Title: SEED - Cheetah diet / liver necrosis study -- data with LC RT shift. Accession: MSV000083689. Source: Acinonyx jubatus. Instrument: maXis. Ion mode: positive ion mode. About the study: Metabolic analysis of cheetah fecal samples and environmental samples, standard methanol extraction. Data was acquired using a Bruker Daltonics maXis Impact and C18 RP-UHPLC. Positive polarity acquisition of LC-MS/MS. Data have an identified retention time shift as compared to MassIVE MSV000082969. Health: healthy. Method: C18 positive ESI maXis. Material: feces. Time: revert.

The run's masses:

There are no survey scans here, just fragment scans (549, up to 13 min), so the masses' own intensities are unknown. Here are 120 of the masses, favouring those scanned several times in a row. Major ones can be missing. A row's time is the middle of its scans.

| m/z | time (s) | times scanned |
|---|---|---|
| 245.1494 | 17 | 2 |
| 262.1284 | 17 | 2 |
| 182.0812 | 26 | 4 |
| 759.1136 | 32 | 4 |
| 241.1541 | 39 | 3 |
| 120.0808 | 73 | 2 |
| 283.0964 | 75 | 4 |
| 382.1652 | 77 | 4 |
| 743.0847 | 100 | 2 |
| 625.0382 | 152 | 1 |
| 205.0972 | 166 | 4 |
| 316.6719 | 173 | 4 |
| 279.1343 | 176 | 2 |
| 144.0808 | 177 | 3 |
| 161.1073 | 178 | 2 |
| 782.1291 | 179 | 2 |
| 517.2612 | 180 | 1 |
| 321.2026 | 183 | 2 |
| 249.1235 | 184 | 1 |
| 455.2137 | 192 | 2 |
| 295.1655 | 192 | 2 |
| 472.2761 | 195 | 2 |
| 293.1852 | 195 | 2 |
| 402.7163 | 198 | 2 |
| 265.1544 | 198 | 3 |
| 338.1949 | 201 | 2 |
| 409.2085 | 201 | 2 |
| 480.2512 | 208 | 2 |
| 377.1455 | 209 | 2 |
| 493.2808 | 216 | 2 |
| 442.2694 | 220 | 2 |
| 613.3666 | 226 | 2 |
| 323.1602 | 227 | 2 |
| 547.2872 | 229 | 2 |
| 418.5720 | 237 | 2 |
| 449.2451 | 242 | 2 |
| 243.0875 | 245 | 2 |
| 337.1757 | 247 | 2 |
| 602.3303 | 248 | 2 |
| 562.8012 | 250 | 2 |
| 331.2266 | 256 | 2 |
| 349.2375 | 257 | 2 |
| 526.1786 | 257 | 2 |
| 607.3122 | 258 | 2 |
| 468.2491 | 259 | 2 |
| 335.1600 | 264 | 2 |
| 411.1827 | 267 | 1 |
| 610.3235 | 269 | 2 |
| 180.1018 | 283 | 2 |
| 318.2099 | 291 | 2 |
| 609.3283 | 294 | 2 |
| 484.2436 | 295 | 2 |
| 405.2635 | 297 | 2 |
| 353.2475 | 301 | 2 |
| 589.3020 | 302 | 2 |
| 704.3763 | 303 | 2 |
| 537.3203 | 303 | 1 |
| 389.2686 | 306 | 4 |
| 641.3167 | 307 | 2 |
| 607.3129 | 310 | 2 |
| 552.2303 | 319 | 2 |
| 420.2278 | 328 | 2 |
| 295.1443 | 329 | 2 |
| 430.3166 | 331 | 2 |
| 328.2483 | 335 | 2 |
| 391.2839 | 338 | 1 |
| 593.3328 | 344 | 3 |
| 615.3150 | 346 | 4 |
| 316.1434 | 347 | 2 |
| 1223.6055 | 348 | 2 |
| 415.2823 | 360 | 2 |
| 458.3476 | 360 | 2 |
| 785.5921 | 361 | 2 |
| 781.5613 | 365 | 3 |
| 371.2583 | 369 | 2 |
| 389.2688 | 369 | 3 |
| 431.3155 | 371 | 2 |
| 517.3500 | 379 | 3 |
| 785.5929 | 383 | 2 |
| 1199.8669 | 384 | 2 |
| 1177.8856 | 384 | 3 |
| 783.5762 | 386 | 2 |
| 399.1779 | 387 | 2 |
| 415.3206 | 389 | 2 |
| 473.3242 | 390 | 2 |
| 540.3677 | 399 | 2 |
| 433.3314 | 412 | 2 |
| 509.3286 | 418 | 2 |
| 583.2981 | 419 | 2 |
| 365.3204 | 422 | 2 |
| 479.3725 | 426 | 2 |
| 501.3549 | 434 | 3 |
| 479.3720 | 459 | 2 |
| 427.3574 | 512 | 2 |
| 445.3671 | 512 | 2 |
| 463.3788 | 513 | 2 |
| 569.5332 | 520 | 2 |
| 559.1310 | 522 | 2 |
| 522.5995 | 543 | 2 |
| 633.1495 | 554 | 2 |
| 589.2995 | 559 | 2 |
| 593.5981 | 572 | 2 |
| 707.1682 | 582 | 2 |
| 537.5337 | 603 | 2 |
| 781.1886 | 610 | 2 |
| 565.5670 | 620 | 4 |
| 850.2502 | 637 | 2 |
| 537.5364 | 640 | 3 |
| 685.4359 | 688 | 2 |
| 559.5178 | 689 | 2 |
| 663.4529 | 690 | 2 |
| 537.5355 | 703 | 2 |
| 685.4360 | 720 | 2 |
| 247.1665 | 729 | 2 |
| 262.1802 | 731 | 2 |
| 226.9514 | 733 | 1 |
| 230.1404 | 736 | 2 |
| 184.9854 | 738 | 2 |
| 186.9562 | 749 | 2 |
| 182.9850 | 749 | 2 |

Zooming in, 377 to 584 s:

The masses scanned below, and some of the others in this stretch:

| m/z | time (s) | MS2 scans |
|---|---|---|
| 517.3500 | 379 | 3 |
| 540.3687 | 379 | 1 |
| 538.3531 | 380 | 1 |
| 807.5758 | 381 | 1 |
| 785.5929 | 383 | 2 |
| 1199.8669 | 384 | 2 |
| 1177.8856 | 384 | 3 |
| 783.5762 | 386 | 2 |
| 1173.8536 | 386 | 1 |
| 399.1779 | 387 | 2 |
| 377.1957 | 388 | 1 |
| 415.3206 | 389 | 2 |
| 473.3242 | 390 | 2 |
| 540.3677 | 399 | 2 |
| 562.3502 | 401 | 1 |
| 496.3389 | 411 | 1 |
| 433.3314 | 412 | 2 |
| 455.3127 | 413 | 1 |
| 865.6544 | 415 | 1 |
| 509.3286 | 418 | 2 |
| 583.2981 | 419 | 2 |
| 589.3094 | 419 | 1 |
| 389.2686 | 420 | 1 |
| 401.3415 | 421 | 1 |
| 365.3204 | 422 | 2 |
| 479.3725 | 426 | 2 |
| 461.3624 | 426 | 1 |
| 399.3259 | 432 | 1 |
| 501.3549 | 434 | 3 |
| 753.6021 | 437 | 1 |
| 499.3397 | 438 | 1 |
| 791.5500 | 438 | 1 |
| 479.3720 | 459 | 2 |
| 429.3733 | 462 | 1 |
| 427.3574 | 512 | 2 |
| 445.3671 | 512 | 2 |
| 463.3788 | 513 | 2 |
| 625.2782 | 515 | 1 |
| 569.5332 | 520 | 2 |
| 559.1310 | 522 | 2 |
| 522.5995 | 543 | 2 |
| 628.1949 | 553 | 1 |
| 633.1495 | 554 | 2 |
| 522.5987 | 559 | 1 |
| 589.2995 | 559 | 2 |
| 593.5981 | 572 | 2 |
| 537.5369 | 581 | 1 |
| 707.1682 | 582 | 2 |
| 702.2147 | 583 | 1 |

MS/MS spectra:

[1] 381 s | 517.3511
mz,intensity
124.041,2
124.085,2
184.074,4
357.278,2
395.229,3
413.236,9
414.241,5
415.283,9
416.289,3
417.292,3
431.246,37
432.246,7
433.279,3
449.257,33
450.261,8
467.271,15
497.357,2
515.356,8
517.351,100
Best ion formula, uncertain: C29H50NaO6+.

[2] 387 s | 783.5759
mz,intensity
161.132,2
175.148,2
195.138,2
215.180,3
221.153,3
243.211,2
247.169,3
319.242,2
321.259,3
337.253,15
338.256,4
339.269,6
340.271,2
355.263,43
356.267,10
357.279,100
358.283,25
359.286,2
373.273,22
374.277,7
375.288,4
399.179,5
Tentatively CC(CCC(=O)O)C1CCC2C3C(O)CC4CC(OC(=O)CCC(C)C5CCC6C7C(O)CC8CC(O)CCC8(C)C7CC(O)C56C)CCC4(C)C3CCC12C or a related isomer (C48H78O8, [M+H]+). Estimated probability 0.52.
Possible structures for C48H78O8 [M+H]+ (probability):
CC(CCC(=O)O)C1CCC2C3C(O)CC4CC(OC(=O)CCC(C)C5CCC6C7C(O)CC8CC(O)CCC8(C)C7CC(O)C56C)CCC4(C)C3CCC12C 38%
CC(CCC(=O)OC1CCC2(C)C(C1)CC(O)C1C2CC(O)C2(C)C(C(C)CCC(=O)O)CCC12)C1CCC2C3CCC4CC(O)CCC4(C)C3CC(O)C12C 10%
CC(CCC(=O)OC1CCC2(C)C(C1)CC(O)C1C2CC(O)C2(C)C(C(C)CCC(=O)O)CCC12)C1CCC2C3C(O)CC4CC(O)CCC4(C)C3CCC12C 7%
something else 45%
Peak formulas, by exact mass:
337.253 = C24H33O+
339.269 = C24H35O+
355.263 = C24H35O2+
357.279 = C24H37O2+
373.273 = C24H37O3+
399.179 = C23H27O6+

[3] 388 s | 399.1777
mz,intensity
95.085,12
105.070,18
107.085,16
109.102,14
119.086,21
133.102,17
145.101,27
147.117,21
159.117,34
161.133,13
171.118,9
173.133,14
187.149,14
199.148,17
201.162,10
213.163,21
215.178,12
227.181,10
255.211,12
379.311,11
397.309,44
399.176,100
Ion C21H28NaO6+, likely [M+Na]+ of C21H28O6; structure open. Another ion of the same compound would help confirm this. Estimated probability 0.84.
Peak formulas, by exact mass:
95.085 = C7H11+
105.070 = C8H9+
107.085 = C8H11+
109.102 = C8H13+
119.086 = C9H11+
133.102 = C10H13+
145.101 = C11H13+
147.117 = C11H15+
159.117 = C12H15+
161.133 = C12H17+
173.133 = C13H17+
199.148 = C15H19+
213.163 = C16H21+ loss of C5H7NaO6
399.176 = C21H28NaO6+ precursor

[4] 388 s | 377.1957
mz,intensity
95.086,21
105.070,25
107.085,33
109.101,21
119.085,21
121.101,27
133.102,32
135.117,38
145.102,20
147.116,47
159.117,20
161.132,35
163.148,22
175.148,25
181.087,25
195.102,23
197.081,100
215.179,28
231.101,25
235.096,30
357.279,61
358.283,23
Elutes with scan 3, and the two masses fit one molecule, C21H28O6, as [M+Na]+ there and [M+H]+ here. That would make the ion C21H29O6+.
Peak formulas, by exact mass:
95.086 = C7H11+
105.070 = C8H9+
107.085 = C8H11+
109.101 = C8H13+
119.085 = C9H11+
121.101 = C9H13+
133.102 = C10H13+
135.117 = C10H15+
145.102 = C11H13+
147.116 = C11H15+
159.117 = C12H15+
161.132 = C12H17+
163.148 = C12H19+
175.148 = C13H19+
181.087 = C10H13O3+ loss of C11H16O3
195.102 = C11H15O3+ loss of C10H14O3
197.081 = C10H13O4+ loss of C11H16O2
215.179 = C16H23+ loss of C5H6O6
235.096 = C13H15O4+ loss of C8H14O2

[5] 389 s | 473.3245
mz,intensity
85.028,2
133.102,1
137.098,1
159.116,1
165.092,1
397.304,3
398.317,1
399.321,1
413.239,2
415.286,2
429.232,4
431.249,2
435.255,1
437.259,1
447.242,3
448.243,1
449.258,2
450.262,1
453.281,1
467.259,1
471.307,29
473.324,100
Best ion formula, uncertain: C27H46NaO5+.

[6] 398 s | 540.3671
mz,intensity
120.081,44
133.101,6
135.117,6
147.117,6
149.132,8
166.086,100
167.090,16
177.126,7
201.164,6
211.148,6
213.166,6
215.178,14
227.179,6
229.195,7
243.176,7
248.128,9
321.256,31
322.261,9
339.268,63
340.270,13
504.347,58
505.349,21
[M+H]+ of C33H49NO5, probably Phe-DCA, CC(CCC(=O)NC(Cc1ccccc1)C(=O)O)C1CCC2C3CCC4CC(O)CCC4(C)C3CC(O)C12C. Estimated probability 0.73.
Possible structures for C33H49NO5 [M+H]+ (probability):
Phe-DCA, CC(CCC(=O)NC(Cc1ccccc1)C(=O)O)C1CCC2C3CCC4CC(O)CCC4(C)C3CC(O)C12C 73%
Phenylalanine conjugated chenodeoxycholic acid, CC(CCC(=O)NC(Cc1ccccc1)C(=O)O)C1CCC2C3C(O)CC4CC(O)CCC4(C)C3CCC12C 4%
something else 23%
Peak formulas, by exact mass:
120.081 = C8H10N+ phenylalanine immonium
133.101 = C10H13+
135.117 = C10H15+
147.117 = C11H15+
149.132 = C11H17+
166.086 = C9H12NO2+ (piece *NC(Cc1ccccc1)C(=O)O)
201.164 = C15H21+
211.148 = C16H19+
227.179 = C17H23+
229.195 = C17H25+
248.128 = C14H18NO3+ (piece *C(C)CCC(=O)NC(Cc1ccccc1)C(=O)O)
339.268 = C24H35O+
504.347 = C33H46NO3+ loss of 2 H2O

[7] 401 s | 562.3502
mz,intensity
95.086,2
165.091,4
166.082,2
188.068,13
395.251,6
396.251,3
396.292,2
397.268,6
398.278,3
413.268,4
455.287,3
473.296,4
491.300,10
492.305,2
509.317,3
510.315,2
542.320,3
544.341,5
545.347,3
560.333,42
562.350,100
Appears at about the same time as scan 6, and the two masses fit one molecule, C33H49NO5, as [M+H]+ there and [M+Na]+ here. That would make the ion C33H49NNaO5+.

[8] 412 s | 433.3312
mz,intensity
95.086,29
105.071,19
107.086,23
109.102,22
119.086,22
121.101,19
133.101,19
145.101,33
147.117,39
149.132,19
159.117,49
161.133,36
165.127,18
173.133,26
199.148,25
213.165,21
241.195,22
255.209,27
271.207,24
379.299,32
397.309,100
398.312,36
Composition C27H45O4+; not identified further. Estimated probability 1.00. Likely class: Steroids and steroid derivatives.
Possible structures (probability):
3beta,4beta-dihydroxycholest-5-en-26-oate, CC(CCCC(C)C1CCC2C3CC=C4C(O)C(O)CCC4(C)C3CCC12C)C(=O)O as [M+H]+ 5%
trihydroxycholestanoic acid, CC(CCCC(C)C1CCC2C3C(O)CC4CC(O)CCC4(C)C3CC(O)C12C)C(=O)O as [M+H-H2O]+ 4%
CC(CCCC(C)C1CC(O)C2C3C(O)CC4CC(O)CCC4(C)C3CCC12C)C(=O)O as [M+H-H2O]+ 3%
CC(CCCC(C)C1C(O)CC2C3C(O)CC4CC(O)CCC4(C)C3CCC21C)C(=O)O as [M+H-H2O]+ 3%
something else 85%
Peak formulas, by exact mass:
95.086 = C7H11+
105.071 = C8H9+
107.086 = C8H11+
109.102 = C8H13+
119.086 = C9H11+
121.101 = C9H13+
133.101 = C10H13+
145.101 = C11H13+
147.117 = C11H15+
149.132 = C11H17+
159.117 = C12H15+
161.133 = C12H17+
165.127 = C11H17O+
173.133 = C13H17+
199.148 = C15H19+
213.165 = C16H21+
241.195 = C18H25+ loss of C9H20O4
379.299 = C27H39O+ loss of 3 H2O
397.309 = C27H41O2+ loss of 2 H2O

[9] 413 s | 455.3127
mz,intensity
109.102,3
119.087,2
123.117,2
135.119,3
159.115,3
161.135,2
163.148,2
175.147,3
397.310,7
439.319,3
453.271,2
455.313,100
Best ion formula, uncertain: C27H44NaO4+. Estimated probability 0.86.
Possible structures for C27H44O4 [M+Na]+ (probability):
3beta,4beta-dihydroxycholest-5-en-26-oate, CC(CCCC(C)C1CCC2C3CC=C4C(O)C(O)CCC4(C)C3CCC12C)C(=O)O 11%
3alpha,7alpha-Dihydroxy-5beta-cholest-23-en-26-oic acid, CC(C=CCC(C)C1CCC2C3C(O)CC4CC(O)CCC4(C)C3CCC12C)C(=O)O 6%
something else 83%
Peak formulas, by exact mass:
109.102 = C8H13+
123.117 = C9H15+
163.148 = C12H19+
397.310 = C27H41O2+
455.313 = C27H44NaO4+ precursor

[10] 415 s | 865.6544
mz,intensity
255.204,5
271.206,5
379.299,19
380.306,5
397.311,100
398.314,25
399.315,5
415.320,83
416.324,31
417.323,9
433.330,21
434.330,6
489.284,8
Best ion formula, uncertain: C54H89O8+. Estimated probability 0.76. Likely class: Steroids and steroid derivatives.
Peak formulas, by exact mass:
271.206 = C19H27O+
379.299 = C27H39O+
397.311 = C27H41O2+
415.320 = C27H43O3+
433.330 = C27H45O4+
489.284 = C28H41O7+

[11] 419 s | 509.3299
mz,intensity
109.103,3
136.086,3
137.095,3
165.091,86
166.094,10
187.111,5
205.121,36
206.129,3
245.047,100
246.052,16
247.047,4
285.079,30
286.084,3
Ion C29H49O5S+, likely [M+H]+ of C29H48O5S; structure open. Estimated probability 0.88.
Possible structures for C29H48O5S [M+H]+ (probability):
Cc1c(C)c2c(c(C)c1OS(=O)(=O)O)CCC(C)(C=CCC(C)CCCC(C)CCCC(C)C)O2 (in silico) 10%
something else 90%
Peak formulas, by exact mass:
165.091 = C10H13O2+
187.111 = C13H15O+
205.121 = C13H17O2+
245.047 = C10H13O5S+
285.079 = C13H17O5S+

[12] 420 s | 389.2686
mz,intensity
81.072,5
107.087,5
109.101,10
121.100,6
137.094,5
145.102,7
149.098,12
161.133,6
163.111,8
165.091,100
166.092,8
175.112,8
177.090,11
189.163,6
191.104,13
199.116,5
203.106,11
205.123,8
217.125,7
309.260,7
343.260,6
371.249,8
Ion C24H37O4+, likely [M+H]+ of C24H36O4; structure open. Estimated probability 0.88.
Possible structures for C24H36O4 [M+H]+ (probability):
CC(=CCCC(C)CCCC1(C)CCc2c(C)c(O)c(C)c(C)c2O1)C(=O)O (in silico) 15%
CCCCCCCC=CC1(C)CCc2c(C)c(OCC(=O)O)c(C)c(C)c2O1 9%
something else 76%
Peak formulas, by exact mass:
107.087 = C8H11+
109.101 = C8H13+
145.102 = C11H13+
161.133 = C12H17+
163.111 = C11H15O+
165.091 = C10H13O2+
175.112 = C12H15O+
177.090 = C11H13O2+
203.106 = C13H15O2+ loss of C11H22O2
205.123 = C13H17O2+ loss of C11H20O2

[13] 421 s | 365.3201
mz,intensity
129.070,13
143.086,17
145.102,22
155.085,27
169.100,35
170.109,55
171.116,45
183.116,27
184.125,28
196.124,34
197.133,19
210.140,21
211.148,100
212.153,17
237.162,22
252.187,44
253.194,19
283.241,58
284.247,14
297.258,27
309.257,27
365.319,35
Best ion formula, uncertain: C27H41+. Estimated probability 0.75.
Possible structures (probability):
Cc1cc2c(c3c1C(C(C)CCCC(C)C)CC3)CCC1CC(O)CCC21C as [M+H-H2O]+ 9%
Cc1c2c(cc3c1CCC1(C)C3CCC1C(C)CCCC(C)C)C=CCC2 as [M+H]+ 5%
something else 86%
Peak formulas, by exact mass:
129.070 = C10H9+
143.086 = C11H11+
145.102 = C11H13+
155.085 = C12H11+
169.100 = C13H13+ loss of C14H28
170.109 = C13H14+•
183.116 = C14H15+ loss of C13H26
184.125 = C14H16+•
196.124 = C15H16+•
197.133 = C15H17+ loss of C12H24
210.140 = C16H18+•
211.148 = C16H19+ loss of C11H22
252.187 = C19H24+•
283.241 = C21H31+ loss of C6H10
297.258 = C22H33+ loss of C5H8
309.257 = C23H33+ loss of C4H8
365.319 = C27H41+ precursor

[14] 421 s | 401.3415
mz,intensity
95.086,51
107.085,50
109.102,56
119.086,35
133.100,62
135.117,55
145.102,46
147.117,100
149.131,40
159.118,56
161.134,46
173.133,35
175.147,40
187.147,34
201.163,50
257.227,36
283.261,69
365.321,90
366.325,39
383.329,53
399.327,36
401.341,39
Ion C27H45O2+, likely [M+H]+ of C27H44O2; structure open. Estimated probability 0.86. Likely class: Steroids and steroid derivatives.
Peak formulas, by exact mass:
95.086 = C7H11+
107.085 = C8H11+
109.102 = C8H13+
119.086 = C9H11+
135.117 = C10H15+
145.102 = C11H13+
147.117 = C11H15+
159.118 = C12H15+
173.133 = C13H17+
175.147 = C13H19+
187.147 = C14H19+
201.163 = C15H21+
257.227 = C19H29+ loss of C8H16O2
365.321 = C27H41+ loss of 2 H2O
401.341 = C27H45O2+ precursor

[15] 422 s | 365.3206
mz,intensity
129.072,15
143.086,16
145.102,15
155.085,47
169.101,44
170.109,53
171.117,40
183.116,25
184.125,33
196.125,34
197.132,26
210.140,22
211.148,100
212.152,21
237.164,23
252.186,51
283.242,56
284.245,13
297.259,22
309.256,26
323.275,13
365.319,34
Best ion formula, uncertain: C27H41+. Estimated probability 0.75.
Possible structures (probability):
Cc1cc2c(c3c1C(C(C)CCCC(C)C)CC3)CCC1CC(O)CCC21C as [M+H-H2O]+ 9%
Cc1c2c(cc3c1CCC1(C)C3CCC1C(C)CCCC(C)C)C=CCC2 as [M+H]+ 5%
something else 86%
Peak formulas, by exact mass:
143.086 = C11H11+
145.102 = C11H13+
155.085 = C12H11+
169.101 = C13H13+ loss of C14H28
170.109 = C13H14+•
171.117 = C13H15+ loss of C14H26
183.116 = C14H15+ loss of C13H26
184.125 = C14H16+•
196.125 = C15H16+•
197.132 = C15H17+ loss of C12H24
210.140 = C16H18+•
211.148 = C16H19+ loss of C11H22
237.164 = C18H21+ loss of C9H20
252.186 = C19H24+•
283.242 = C21H31+ loss of C6H10
365.319 = C27H41+ precursor

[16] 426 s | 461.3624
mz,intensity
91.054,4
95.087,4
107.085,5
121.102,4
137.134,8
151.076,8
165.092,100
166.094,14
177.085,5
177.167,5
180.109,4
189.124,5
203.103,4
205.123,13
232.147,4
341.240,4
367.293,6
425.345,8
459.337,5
Composition C29H49O4+; not identified further. Estimated probability 0.97. Likely class: Prenol lipids. This scan alone may not settle the call.
Possible structures for C29H48O4 [M+H]+ (probability):
13'-carboxy-alpha-tocopherol, Cc1c(C)c2c(c(C)c1O)CCC(C)(CCCC(C)CCCC(C)CCCC(C)C(=O)O)O2 16%
Cc1c(O)cc2c(c1C)OC(C)(CCCC(C)C(CCC(C)CCCC(C)C)C(=O)O)CC2 7%
something else 77%
Peak formulas, by exact mass:
91.054 = C7H7+
107.085 = C8H11+
151.076 = C9H11O2+
165.092 = C10H13O2+
205.123 = C13H17O2+

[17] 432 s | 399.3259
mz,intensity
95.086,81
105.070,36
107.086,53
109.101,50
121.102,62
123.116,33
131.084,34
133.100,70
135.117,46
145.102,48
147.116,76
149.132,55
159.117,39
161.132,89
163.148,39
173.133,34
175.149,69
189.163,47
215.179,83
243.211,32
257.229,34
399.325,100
Ion C27H43O2+, likely [M+H-2H2O]+ of C27H46O4; structure open. Estimated probability 0.73. Likely class: Steroids and steroid derivatives.
Possible structures (probability):
3beta,7beta-Dihydroxy-5beta-cholestan-26-oic acid, CC(CCCC(C)C1CCC2C3C(O)CC4CC(O)CCC4(C)C3CCC12C)C(=O)O as [M+H-2H2O]+ 21%
3-hydroxy-5-cholestenoic acid, CC(CCCC(C)C1CCC2C3CC=C4CC(O)CCC4(C)C3CCC12C)C(=O)O as [M+H-H2O]+ 20%
something else 59%
Peak formulas, by exact mass:
95.086 = C7H11+
105.070 = C8H9+
107.086 = C8H11+
109.101 = C8H13+
121.102 = C9H13+
135.117 = C10H15+
147.116 = C11H15+
149.132 = C11H17+
159.117 = C12H15+
161.132 = C12H17+
163.148 = C12H19+
173.133 = C13H17+
175.149 = C13H19+
189.163 = C14H21+
215.179 = C16H23+ loss of C11H20O2
243.211 = C18H27+ loss of C9H16O2
399.325 = C27H43O2+ precursor

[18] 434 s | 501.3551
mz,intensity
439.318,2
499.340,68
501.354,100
Composition C29H50NaO5+; not identified further. Another ion of the same compound would help confirm this.

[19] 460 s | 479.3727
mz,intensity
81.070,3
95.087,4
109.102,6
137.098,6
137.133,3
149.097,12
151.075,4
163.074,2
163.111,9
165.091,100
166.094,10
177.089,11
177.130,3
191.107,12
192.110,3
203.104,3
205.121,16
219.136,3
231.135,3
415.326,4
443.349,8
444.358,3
Ion C29H51O5+, likely [M+H]+ of C29H50O5; structure open. This scan alone may not settle the call. Estimated probability 0.91.
Possible structures for C29H50O5 [M+H]+ (probability):
Cc1c(C)c2c(c(C)c1O)CCC(C)(CCCC(C)CCCC(C)(O)CCC(O)C(C)(C)O)O2 26%
Cc1c(C)c2c(c(C)c1O)CCC(C)(CCCC(CO)CCCC(CO)CCCC(C)CO)O2 8%
CCC(O)C(O)CCC(C)(O)CCCC(C)CCCC1(C)CCc2c(C)c(O)c(C)c(C)c2O1 7%
something else 59%
Peak formulas, by exact mass:
109.102 = C8H13+
149.097 = C10H13O+
163.111 = C11H15O+
165.091 = C10H13O2+
191.107 = C12H15O2+

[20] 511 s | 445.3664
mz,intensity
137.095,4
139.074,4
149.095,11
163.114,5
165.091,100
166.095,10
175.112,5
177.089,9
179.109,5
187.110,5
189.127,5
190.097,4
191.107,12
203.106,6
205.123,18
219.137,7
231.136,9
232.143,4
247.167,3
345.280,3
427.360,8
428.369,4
Composition C29H49O3+; not identified further. Estimated probability 0.98. Likely class: Prenol lipids. This scan alone may not settle the call.
Peak formulas, by exact mass:
165.091 = C10H13O2+
175.112 = C12H15O+
189.127 = C13H17O+
191.107 = C12H15O2+
203.106 = C13H15O2+
205.123 = C13H17O2+

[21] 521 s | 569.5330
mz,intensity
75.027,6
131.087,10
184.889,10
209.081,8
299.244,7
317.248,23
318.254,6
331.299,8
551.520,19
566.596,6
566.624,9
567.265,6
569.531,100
Reads as inorganic or metal-containing ion. This scan alone may not settle the call. Estimated probability 0.78.

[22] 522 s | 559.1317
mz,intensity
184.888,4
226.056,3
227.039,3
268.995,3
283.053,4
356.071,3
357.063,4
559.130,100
Reads as siloxane background ion. This scan alone may not settle the call. Estimated probability 0.93.

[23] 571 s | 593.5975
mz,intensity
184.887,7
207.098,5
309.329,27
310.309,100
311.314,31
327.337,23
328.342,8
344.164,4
Best ion formula, uncertain: C38H77N2O2+. This spectrum alone may not be enough to confirm it.

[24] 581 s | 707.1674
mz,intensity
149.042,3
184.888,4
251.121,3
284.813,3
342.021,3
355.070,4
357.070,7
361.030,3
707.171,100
Reads as siloxane background ion. This scan alone may not settle the call. Estimated probability 0.93.

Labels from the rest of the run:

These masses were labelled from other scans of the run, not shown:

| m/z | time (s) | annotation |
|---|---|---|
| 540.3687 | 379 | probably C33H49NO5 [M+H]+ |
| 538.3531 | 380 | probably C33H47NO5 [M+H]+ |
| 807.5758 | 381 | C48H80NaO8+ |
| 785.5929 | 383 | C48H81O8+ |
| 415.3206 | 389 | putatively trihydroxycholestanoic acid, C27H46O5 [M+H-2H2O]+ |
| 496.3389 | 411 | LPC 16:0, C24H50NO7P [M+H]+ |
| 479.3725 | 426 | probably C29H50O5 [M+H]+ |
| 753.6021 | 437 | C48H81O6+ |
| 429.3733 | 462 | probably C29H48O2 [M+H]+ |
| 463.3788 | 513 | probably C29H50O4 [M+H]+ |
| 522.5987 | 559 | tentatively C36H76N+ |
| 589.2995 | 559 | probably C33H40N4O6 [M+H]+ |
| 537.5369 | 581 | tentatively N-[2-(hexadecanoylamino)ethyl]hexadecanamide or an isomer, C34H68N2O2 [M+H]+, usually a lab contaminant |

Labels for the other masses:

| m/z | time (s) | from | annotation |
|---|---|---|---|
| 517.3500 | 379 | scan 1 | tentatively C29H50NaO6+ |
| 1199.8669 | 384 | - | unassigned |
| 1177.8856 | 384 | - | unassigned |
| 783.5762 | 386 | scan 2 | tentatively CC(CCC(=O)O)C1CCC2C3C(O)CC4CC(OC(=O)CCC(C)C5CCC6C7C(O)CC8CC(O)CCC8(C)C7CC(O)C56C)CCC4(C)C3CCC12C or an isomer, C48H78O8 [M+H]+ |
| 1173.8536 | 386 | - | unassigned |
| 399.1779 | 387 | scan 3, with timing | probably [M+Na]+ of the molecule that gives 377.1957 (C21H28O6) |
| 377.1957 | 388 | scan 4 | probably C21H28O6 [M+H]+ |
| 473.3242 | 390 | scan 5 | tentatively C27H46NaO5+ |
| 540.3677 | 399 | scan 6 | likely Phe-DCA, C33H49NO5 [M+H]+ |
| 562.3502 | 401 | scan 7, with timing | probably [M+Na]+ of the molecule that gives 540.3677 (likely Phe-DCA) |
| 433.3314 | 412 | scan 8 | C27H45O4+ |
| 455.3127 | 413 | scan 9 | tentatively C27H44NaO4+ |
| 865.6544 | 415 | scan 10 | tentatively C54H89O8+ |
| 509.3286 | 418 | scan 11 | probably C29H48O5S [M+H]+ |
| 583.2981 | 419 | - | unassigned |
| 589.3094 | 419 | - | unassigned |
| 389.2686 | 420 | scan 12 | probably C24H36O4 [M+H]+ |
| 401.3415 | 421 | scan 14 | probably C27H44O2 [M+H]+ |
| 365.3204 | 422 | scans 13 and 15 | tentatively C27H41+ |
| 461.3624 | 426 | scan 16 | probably C29H49O4+ |
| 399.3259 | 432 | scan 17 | probably C27H46O4 [M+H-2H2O]+ |
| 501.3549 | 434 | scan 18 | probably C29H50NaO5+ |
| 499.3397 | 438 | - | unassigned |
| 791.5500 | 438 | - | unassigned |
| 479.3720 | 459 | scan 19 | probably C29H50O5 [M+H]+ |
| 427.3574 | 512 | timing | probably [M+H-2H2O]+ of the molecule that gives 463.3788 (C29H50O4) |
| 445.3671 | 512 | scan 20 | probably C29H49O3+ |
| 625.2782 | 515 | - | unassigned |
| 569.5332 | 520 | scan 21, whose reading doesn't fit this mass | unassigned |
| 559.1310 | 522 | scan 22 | probably a siloxane background ion |
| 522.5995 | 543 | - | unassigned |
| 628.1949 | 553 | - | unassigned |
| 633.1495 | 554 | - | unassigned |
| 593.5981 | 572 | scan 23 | tentatively C38H77N2O2+ |
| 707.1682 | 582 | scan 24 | probably a siloxane background ion |
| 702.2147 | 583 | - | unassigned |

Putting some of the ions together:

- At 388 s, 2 masses probably come from one molecule, C21H28O6: 377.1957 [M+H]+ and 399.1779 [M+Na]+.
- At 399 s, 2 masses probably come from one molecule, likely Phe-DCA (C33H49NO5): 540.3677 [M+H]+ and 562.3502 [M+Na]+.
- At 513 s, 2 masses probably come from one molecule, C29H50O4: 463.3788 [M+H]+ and 427.3574 [M+H-2H2O]+.